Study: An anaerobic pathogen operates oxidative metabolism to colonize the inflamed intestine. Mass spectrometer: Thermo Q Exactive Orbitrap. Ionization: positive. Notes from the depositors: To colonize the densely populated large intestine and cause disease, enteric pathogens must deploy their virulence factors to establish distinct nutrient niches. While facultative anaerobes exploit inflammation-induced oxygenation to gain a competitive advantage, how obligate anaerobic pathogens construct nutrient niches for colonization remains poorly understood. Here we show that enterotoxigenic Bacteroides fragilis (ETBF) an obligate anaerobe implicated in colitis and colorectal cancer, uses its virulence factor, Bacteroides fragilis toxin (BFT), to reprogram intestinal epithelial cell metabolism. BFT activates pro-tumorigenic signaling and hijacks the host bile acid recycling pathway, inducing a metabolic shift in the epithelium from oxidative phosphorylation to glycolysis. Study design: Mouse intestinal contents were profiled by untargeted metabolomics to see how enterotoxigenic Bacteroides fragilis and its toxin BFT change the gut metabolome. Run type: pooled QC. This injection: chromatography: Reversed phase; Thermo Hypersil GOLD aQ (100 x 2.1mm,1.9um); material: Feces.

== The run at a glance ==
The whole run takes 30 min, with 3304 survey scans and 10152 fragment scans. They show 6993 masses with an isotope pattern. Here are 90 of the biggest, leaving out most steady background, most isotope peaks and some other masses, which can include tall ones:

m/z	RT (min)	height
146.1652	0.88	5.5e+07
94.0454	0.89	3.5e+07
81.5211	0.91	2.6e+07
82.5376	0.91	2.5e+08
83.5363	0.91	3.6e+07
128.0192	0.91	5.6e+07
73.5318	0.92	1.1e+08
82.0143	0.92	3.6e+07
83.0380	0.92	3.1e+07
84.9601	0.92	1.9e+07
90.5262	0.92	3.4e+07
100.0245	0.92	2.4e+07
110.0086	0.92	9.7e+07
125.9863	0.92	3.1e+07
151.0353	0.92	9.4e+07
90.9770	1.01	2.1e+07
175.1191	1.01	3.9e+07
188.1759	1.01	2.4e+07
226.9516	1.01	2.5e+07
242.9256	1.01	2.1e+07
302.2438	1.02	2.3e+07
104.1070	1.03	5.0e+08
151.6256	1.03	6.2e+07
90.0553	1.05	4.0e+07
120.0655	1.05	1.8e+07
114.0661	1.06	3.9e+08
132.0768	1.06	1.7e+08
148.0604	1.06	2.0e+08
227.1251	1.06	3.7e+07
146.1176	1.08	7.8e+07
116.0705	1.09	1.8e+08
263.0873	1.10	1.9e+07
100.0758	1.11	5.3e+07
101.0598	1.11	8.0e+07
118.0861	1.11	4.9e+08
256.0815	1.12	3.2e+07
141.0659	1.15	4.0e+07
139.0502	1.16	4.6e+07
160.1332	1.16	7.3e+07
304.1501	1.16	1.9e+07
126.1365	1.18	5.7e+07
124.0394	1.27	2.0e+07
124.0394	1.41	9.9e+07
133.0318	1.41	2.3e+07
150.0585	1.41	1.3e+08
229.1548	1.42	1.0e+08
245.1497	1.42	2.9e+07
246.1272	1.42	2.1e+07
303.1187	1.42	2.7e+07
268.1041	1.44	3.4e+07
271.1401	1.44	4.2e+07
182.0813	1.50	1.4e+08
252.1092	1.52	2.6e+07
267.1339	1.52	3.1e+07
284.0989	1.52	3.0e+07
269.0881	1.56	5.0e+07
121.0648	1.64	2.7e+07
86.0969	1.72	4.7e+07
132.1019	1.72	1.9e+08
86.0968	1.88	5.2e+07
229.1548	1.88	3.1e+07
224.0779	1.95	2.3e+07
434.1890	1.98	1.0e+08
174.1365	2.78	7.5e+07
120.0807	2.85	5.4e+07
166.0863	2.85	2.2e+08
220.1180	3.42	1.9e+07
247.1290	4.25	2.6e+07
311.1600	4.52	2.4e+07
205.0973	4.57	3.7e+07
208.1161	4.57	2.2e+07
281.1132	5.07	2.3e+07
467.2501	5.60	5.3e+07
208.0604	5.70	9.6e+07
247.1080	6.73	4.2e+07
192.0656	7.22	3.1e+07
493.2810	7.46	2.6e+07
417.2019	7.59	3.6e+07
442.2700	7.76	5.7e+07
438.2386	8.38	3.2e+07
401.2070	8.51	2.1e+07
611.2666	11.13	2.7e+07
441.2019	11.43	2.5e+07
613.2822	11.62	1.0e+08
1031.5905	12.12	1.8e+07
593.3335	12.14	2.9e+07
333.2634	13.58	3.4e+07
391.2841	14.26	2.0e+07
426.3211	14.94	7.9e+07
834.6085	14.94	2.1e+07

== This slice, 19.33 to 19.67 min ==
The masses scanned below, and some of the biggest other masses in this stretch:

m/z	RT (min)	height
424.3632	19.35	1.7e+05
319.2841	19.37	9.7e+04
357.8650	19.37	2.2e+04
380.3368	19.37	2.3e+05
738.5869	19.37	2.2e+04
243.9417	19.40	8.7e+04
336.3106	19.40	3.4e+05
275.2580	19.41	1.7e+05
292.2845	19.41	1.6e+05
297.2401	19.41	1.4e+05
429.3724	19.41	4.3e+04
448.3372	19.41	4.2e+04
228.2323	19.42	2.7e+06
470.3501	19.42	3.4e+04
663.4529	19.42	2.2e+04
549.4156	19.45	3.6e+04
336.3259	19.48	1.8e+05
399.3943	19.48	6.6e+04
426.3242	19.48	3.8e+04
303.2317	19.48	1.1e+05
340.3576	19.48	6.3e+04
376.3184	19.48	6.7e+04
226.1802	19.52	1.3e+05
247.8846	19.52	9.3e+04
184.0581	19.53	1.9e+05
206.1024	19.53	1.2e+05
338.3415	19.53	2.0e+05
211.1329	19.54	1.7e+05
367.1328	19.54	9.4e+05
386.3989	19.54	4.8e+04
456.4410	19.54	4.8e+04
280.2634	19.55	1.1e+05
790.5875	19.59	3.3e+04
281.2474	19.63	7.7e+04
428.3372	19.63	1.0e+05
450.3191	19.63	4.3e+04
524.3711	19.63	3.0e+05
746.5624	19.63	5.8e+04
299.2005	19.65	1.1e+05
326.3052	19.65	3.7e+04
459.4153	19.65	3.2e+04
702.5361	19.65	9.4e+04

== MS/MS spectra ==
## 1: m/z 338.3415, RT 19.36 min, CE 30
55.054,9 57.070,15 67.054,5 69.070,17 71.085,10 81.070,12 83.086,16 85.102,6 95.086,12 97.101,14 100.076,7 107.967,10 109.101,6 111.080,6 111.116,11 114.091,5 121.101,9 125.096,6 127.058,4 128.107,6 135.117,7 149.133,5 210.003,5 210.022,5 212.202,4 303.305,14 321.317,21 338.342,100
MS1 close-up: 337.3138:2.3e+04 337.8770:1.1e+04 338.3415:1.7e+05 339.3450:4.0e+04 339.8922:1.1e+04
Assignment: Level 3: C22H43NO | [M+H]+ | FA 22:1 amide or isomer. Double-bond position and branching are not determined. Belongs to fatty acid amide.
Annotated peaks: 55.054: C4H7+; 57.070: C4H9+; 67.054: C5H7+; 69.070: C5H9+; 71.085: C5H11+; 81.070: C6H9+; 83.086: C6H11+; 85.102: C6H13+; 95.086: C7H11+; 97.101: C7H13+; 100.076: C5H10NO+; 109.101: C8H13+; 111.080: C7H11O+; 111.116: C8H15+; 114.091: C6H12NO+; 121.101: C9H13+; 125.096: C8H13O+; 128.107: C7H14NO+; 135.117: C10H15+; 149.133: C11H17+; 212.202: C13H26NO+; 303.305: C22H39+ loss of H2O + NH3; 321.317: C22H41O+ loss of NH3; 338.342: C22H44NO+ precursor

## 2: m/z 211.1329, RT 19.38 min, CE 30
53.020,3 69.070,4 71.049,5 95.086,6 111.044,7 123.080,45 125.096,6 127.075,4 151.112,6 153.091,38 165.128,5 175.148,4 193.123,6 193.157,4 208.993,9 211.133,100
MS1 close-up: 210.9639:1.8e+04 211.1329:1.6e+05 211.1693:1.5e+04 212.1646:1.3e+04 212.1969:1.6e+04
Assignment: Ion formula C12H19O3+; adduct and structure open.
Annotated peaks: 69.070: C5H9+; 71.049: C4H7O+; 95.086: C7H11+; 111.044: C6H7O2+; 123.080: C8H11O+ loss of C4H8O2; 125.096: C8H13O+ loss of C4H6O2; 127.075: C7H11O2+ loss of C5H8O; 151.112: C10H15O+ loss of C2H4O2; 153.091: C9H13O2+ loss of C3H6O; 165.128: C11H17O+ loss of CH2O2; 193.123: C12H17O2+ loss of H2O; 211.133: C12H19O3+ precursor

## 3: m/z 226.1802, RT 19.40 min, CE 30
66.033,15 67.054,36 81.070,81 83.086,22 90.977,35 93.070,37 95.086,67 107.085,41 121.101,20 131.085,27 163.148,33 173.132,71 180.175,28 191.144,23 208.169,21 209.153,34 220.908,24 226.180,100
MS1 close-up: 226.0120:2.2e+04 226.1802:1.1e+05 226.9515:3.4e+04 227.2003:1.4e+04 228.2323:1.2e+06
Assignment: Ion formula C13H24NO2+; adduct and structure open.
Annotated peaks: 66.033: C4H4N+; 67.054: C5H7+; 81.070: C6H9+; 83.086: C6H11+; 93.070: C7H9+; 95.086: C7H11+; 107.085: C8H11+; 121.101: C9H13+; 131.085: C10H11+; 163.148: C12H19+ loss of CH5NO2; 173.132: C13H17+ loss of 2 H2O + NH3; 180.175: C12H22N+ loss of CH2O2; 191.144: C13H19O+ loss of H2O + NH3; 208.169: C13H22NO+ loss of H2O; 209.153: C13H21O2+ loss of NH3; 226.180: C13H24NO2+ precursor

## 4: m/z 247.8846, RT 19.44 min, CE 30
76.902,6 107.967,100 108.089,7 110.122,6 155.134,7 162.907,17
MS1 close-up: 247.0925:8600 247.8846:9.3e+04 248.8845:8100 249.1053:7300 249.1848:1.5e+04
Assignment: Reads as inorganic or metal-containing ion.

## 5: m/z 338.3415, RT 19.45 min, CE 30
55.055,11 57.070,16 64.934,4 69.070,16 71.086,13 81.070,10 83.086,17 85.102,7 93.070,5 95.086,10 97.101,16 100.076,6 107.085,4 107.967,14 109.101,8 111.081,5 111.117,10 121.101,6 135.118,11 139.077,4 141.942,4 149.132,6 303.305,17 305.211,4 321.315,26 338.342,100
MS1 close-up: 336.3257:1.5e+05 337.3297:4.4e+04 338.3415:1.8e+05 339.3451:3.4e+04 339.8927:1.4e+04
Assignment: [M+H]+ of FA 22:1 amide, C22H43NO.
Annotated peaks: 55.055: C4H7+; 57.070: C4H9+; 69.070: C5H9+; 71.086: C5H11+; 81.070: C6H9+; 83.086: C6H11+; 85.102: C6H13+; 93.070: C7H9+; 95.086: C7H11+; 97.101: C7H13+; 100.076: C5H10NO+; 107.085: C8H11+; 109.101: C8H13+; 111.081: C7H11O+; 111.117: C8H15+; 121.101: C9H13+; 135.118: C10H15+; 149.132: C11H17+; 303.305: C22H39+ loss of H2O + NH3; 321.315: C22H41O+ loss of NH3; 338.342: C22H44NO+ precursor

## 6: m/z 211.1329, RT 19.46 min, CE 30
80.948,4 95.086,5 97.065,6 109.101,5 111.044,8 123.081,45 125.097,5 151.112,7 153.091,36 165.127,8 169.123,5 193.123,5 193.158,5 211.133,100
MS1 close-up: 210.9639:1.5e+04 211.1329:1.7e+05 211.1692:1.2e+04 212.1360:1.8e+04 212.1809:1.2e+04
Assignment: Ion formula C12H19O3+; adduct and structure open.
Annotated peaks: 95.086: C7H11+; 97.065: C6H9O+; 109.101: C8H13+; 111.044: C6H7O2+; 123.081: C8H11O+ loss of C4H8O2; 125.097: C8H13O+ loss of C4H6O2; 151.112: C10H15O+ loss of C2H4O2; 153.091: C9H13O2+ loss of C3H6O; 165.127: C11H17O+ loss of CH2O2; 169.123: C10H17O2+ loss of C2H2O; 193.123: C12H17O2+ loss of H2O; 211.133: C12H19O3+ precursor

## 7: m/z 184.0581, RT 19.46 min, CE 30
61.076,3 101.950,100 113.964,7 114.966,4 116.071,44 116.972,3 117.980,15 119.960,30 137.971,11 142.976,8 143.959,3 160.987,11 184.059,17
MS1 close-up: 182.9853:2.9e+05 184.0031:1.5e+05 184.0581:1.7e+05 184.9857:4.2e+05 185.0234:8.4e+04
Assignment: Reads as inorganic or metal-containing ion. The spectrum may be mixed.

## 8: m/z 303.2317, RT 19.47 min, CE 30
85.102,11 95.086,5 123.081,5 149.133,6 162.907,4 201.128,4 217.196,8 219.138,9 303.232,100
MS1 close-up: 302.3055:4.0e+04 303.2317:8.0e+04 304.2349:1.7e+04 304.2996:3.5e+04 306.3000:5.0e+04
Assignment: Ion formula C20H31O2+; adduct and structure open.
Candidates for C20H30O2 [M+H]+, with the chance of each: 0.32 CC(C)C(C)(C)OC(=O)CC1CC2CC1C1C3C=CC(C3)C21; 0.10 hexyl 2-(4-tetracyclo[6.2.1.13,6.02,7]dodec-9-enyl)acetate, CCCCCCOC(=O)CC1CC2CC1C1C3C=CC(C3)C21; 0.08 CCCCCCOC(=O)C1(C)CC2CC1C1C3C=CC(C3)C21; 0.06 CCC(CC)COC(=O)C1(C)CC2CC1C1C3C=CC(C3)C21; 0.44 something else
Annotated peaks: 85.102: C6H13+; 95.086: C7H11+; 123.081: C8H11O+; 149.133: C11H17+; 201.128: C14H17O+; 217.196: C16H25+ loss of C4H6O2; 219.138: C14H19O2+ loss of C6H12; 303.232: C20H31O2+ precursor

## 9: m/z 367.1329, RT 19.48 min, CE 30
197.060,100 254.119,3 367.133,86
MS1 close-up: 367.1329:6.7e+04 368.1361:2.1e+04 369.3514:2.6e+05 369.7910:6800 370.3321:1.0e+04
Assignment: Tentatively bis(4-phenoxyphenyl)methanone, O=C(c1ccc(Oc2ccccc2)cc1)c1ccc(Oc2ccccc2)cc1 (C25H18O3, [M+H]+). Class: Benzene and substituted derivatives.
Candidates for C25H18O3 [M+H]+, with the chance of each: 0.56 bis(4-phenoxyphenyl)methanone, O=C(c1ccc(Oc2ccccc2)cc1)c1ccc(Oc2ccccc2)cc1; 0.44 something else
Annotated peaks: 197.060: C13H9O2+; 367.133: C25H19O3+ precursor

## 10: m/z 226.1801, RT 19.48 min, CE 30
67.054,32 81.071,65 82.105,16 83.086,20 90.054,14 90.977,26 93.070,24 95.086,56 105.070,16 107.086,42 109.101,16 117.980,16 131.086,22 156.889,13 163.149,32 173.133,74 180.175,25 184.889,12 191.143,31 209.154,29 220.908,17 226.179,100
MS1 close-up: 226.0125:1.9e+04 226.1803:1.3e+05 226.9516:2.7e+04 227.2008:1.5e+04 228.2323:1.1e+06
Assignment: Ion formula C13H24NO2+; adduct and structure open.
Annotated peaks: 67.054: C5H7+; 81.071: C6H9+; 83.086: C6H11+; 90.054: C3H8NO2+; 93.070: C7H9+; 95.086: C7H11+; 105.070: C8H9+; 107.086: C8H11+; 109.101: C8H13+; 131.086: C10H11+; 163.149: C12H19+ loss of CH5NO2; 173.133: C13H17+ loss of 2 H2O + NH3; 180.175: C12H22N+ loss of CH2O2; 191.143: C13H19O+ loss of H2O + NH3; 209.154: C13H21O2+ loss of NH3; 226.179: C13H24NO2+ precursor

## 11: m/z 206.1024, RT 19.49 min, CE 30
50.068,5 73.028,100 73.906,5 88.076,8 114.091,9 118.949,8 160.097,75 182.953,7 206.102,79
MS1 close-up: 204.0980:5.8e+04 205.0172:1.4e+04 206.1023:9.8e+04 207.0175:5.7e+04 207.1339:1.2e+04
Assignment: Likely formula C8H15NO5 ([M+H]+, ion C8H16NO5+). Class: Carboxylic acids and derivatives.
Candidates for C8H15NO5 [M+H]+, with the chance of each: 0.12 O=COCCN(CCO)CCOC=O (in silico); 0.88 something else
Annotated peaks: 73.028: C3H5O2+; 88.076: C4H10NO+; 114.091: C6H12NO+ loss of C2H4O4; 160.097: C7H14NO3+ loss of CH2O2; 206.102: C8H16NO5+ precursor

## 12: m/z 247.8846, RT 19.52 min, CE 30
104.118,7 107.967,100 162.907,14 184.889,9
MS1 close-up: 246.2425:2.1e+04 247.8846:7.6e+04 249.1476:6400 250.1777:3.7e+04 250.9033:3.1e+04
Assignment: Reads as inorganic or metal-containing ion. This scan alone may not settle the call.

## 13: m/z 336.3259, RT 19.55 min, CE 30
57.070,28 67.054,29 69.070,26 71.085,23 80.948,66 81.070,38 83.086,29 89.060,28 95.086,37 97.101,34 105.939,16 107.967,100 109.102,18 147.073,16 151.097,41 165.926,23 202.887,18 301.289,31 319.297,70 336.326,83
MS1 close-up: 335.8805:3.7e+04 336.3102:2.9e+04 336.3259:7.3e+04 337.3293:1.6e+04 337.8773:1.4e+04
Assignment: Best ion formula, uncertain: C22H42NO+.

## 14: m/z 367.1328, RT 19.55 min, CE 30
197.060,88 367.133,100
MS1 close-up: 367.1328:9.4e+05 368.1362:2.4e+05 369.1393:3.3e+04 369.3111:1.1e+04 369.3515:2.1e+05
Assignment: Likely formula C25H18O3 ([M+H]+, ion C25H19O3+).
Candidates for C25H18O3 [M+H]+, with the chance of each: 0.46 bis(4-phenoxyphenyl)methanone, O=C(c1ccc(Oc2ccccc2)cc1)c1ccc(Oc2ccccc2)cc1; 0.03 bis[4-(4-hydroxyphenyl)phenyl]methanone, O=C(c1ccc(-c2ccc(O)cc2)cc1)c1ccc(-c2ccc(O)cc2)cc1; 0.51 something else
Annotated peaks: 197.060: C13H9O2+; 367.133: C25H19O3+ precursor

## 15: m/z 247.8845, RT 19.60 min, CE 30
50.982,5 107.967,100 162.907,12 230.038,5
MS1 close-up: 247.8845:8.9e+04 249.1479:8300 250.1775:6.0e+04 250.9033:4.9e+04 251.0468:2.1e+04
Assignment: Reads as inorganic or metal-containing ion.

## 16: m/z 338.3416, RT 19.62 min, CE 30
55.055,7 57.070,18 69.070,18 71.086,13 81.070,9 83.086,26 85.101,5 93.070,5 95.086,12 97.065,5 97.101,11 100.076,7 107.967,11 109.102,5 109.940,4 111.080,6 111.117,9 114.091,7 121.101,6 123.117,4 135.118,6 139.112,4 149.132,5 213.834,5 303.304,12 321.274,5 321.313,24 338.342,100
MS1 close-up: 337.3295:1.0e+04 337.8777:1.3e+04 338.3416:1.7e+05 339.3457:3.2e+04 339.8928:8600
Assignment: A weak lead: FA 22:1 amide, C22H43NO, [M+H]+.
Annotated peaks: 55.055: C4H7+; 57.070: C4H9+; 69.070: C5H9+; 71.086: C5H11+; 81.070: C6H9+; 83.086: C6H11+; 85.101: C6H13+; 93.070: C7H9+; 95.086: C7H11+; 97.065: C6H9O+; 97.101: C7H13+; 100.076: C5H10NO+; 109.102: C8H13+; 111.080: C7H11O+; 111.117: C8H15+; 114.091: C6H12NO+; 121.101: C9H13+; 123.117: C9H15+; 135.118: C10H15+; 139.112: C9H15O+; 149.132: C11H17+; 303.304: C22H39+ loss of H2O + NH3; 338.342: C22H44NO+ precursor

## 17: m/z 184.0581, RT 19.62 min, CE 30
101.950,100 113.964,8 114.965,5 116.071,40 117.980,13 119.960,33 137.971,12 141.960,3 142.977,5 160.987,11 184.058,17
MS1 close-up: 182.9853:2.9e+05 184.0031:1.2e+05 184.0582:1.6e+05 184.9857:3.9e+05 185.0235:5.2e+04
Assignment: Reads as inorganic or metal-containing ion.

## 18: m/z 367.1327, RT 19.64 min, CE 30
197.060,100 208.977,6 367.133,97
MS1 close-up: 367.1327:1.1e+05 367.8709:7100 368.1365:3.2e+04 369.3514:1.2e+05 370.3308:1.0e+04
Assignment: Best ion formula, uncertain: C25H19O3+. Class: Benzene and substituted derivatives.
Candidates for C25H18O3 [M+H]+, with the chance of each: 0.22 bis(4-phenoxyphenyl)methanone, O=C(c1ccc(Oc2ccccc2)cc1)c1ccc(Oc2ccccc2)cc1; 0.78 something else
Annotated peaks: 197.060: C13H9O2+; 367.133: C25H19O3+ precursor

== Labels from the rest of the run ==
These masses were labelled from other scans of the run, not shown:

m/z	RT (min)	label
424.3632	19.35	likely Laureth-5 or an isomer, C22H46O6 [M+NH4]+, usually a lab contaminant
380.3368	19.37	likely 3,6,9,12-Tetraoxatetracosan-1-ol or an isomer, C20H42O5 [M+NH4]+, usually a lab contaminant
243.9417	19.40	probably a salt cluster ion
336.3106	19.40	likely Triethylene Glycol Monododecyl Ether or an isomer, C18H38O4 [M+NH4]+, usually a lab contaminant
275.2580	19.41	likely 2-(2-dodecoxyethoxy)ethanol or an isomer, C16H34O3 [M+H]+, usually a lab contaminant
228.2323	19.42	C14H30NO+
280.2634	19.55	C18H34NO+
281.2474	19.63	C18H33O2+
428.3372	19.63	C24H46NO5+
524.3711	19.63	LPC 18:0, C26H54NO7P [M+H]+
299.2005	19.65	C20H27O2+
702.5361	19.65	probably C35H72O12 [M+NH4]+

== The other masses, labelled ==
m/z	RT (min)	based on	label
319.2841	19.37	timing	probably [M+H]+ of the molecule that gives 336.3106 (likely Triethylene Glycol Monododecyl Ether or an isomer), usually a lab contaminant
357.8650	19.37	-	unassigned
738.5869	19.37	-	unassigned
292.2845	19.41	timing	probably [M+NH4]+ of the molecule that gives 275.2580 (likely 2-(2-dodecoxyethoxy)ethanol or an isomer), usually a lab contaminant
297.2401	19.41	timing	probably [M+Na]+ of the molecule that gives 275.2580 (likely 2-(2-dodecoxyethoxy)ethanol or an isomer), usually a lab contaminant
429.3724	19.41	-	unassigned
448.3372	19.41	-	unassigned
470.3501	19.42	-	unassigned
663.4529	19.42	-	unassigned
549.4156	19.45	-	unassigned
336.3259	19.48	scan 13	tentatively C22H42NO+
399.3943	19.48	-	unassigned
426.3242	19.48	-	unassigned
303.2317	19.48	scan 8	C20H31O2+
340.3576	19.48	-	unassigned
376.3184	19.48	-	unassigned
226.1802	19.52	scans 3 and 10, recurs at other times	C13H24NO2+ (perhaps background, or a peak's tail)
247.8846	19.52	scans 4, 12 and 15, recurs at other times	probably an inorganic or metal-containing ion (perhaps background, or a peak's tail)
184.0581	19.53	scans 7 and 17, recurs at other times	probably an inorganic or metal-containing ion (perhaps background, or a peak's tail)
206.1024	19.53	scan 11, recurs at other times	probably C8H15NO5 [M+H]+ (perhaps background, or a peak's tail)
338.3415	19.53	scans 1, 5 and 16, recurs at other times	FA 22:1 amide, C22H43NO [M+H]+, usually a lab contaminant (perhaps background, or a peak's tail)
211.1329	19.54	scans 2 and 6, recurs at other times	C12H19O3+ (perhaps background, or a peak's tail)
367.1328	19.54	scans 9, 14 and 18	tentatively bis(4-phenoxyphenyl)methanone, C25H18O3 [M+H]+, usually a lab contaminant
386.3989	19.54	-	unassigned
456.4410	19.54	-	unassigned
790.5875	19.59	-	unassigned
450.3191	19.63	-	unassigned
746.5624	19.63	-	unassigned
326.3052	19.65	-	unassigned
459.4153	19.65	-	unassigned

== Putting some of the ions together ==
- At 19.40 min, 2 masses probably come from one molecule, likely Triethylene Glycol Monododecyl Ether or an isomer (C18H38O4), usually a lab contaminant: 336.3106 [M+NH4]+ and 319.2841 [M+H]+.
- At 19.41 min, 3 masses probably come from one molecule, likely 2-(2-dodecoxyethoxy)ethanol or an isomer (C16H34O3), usually a lab contaminant: 275.2580 [M+H]+, 297.2401 [M+Na]+ and 292.2845 [M+NH4]+.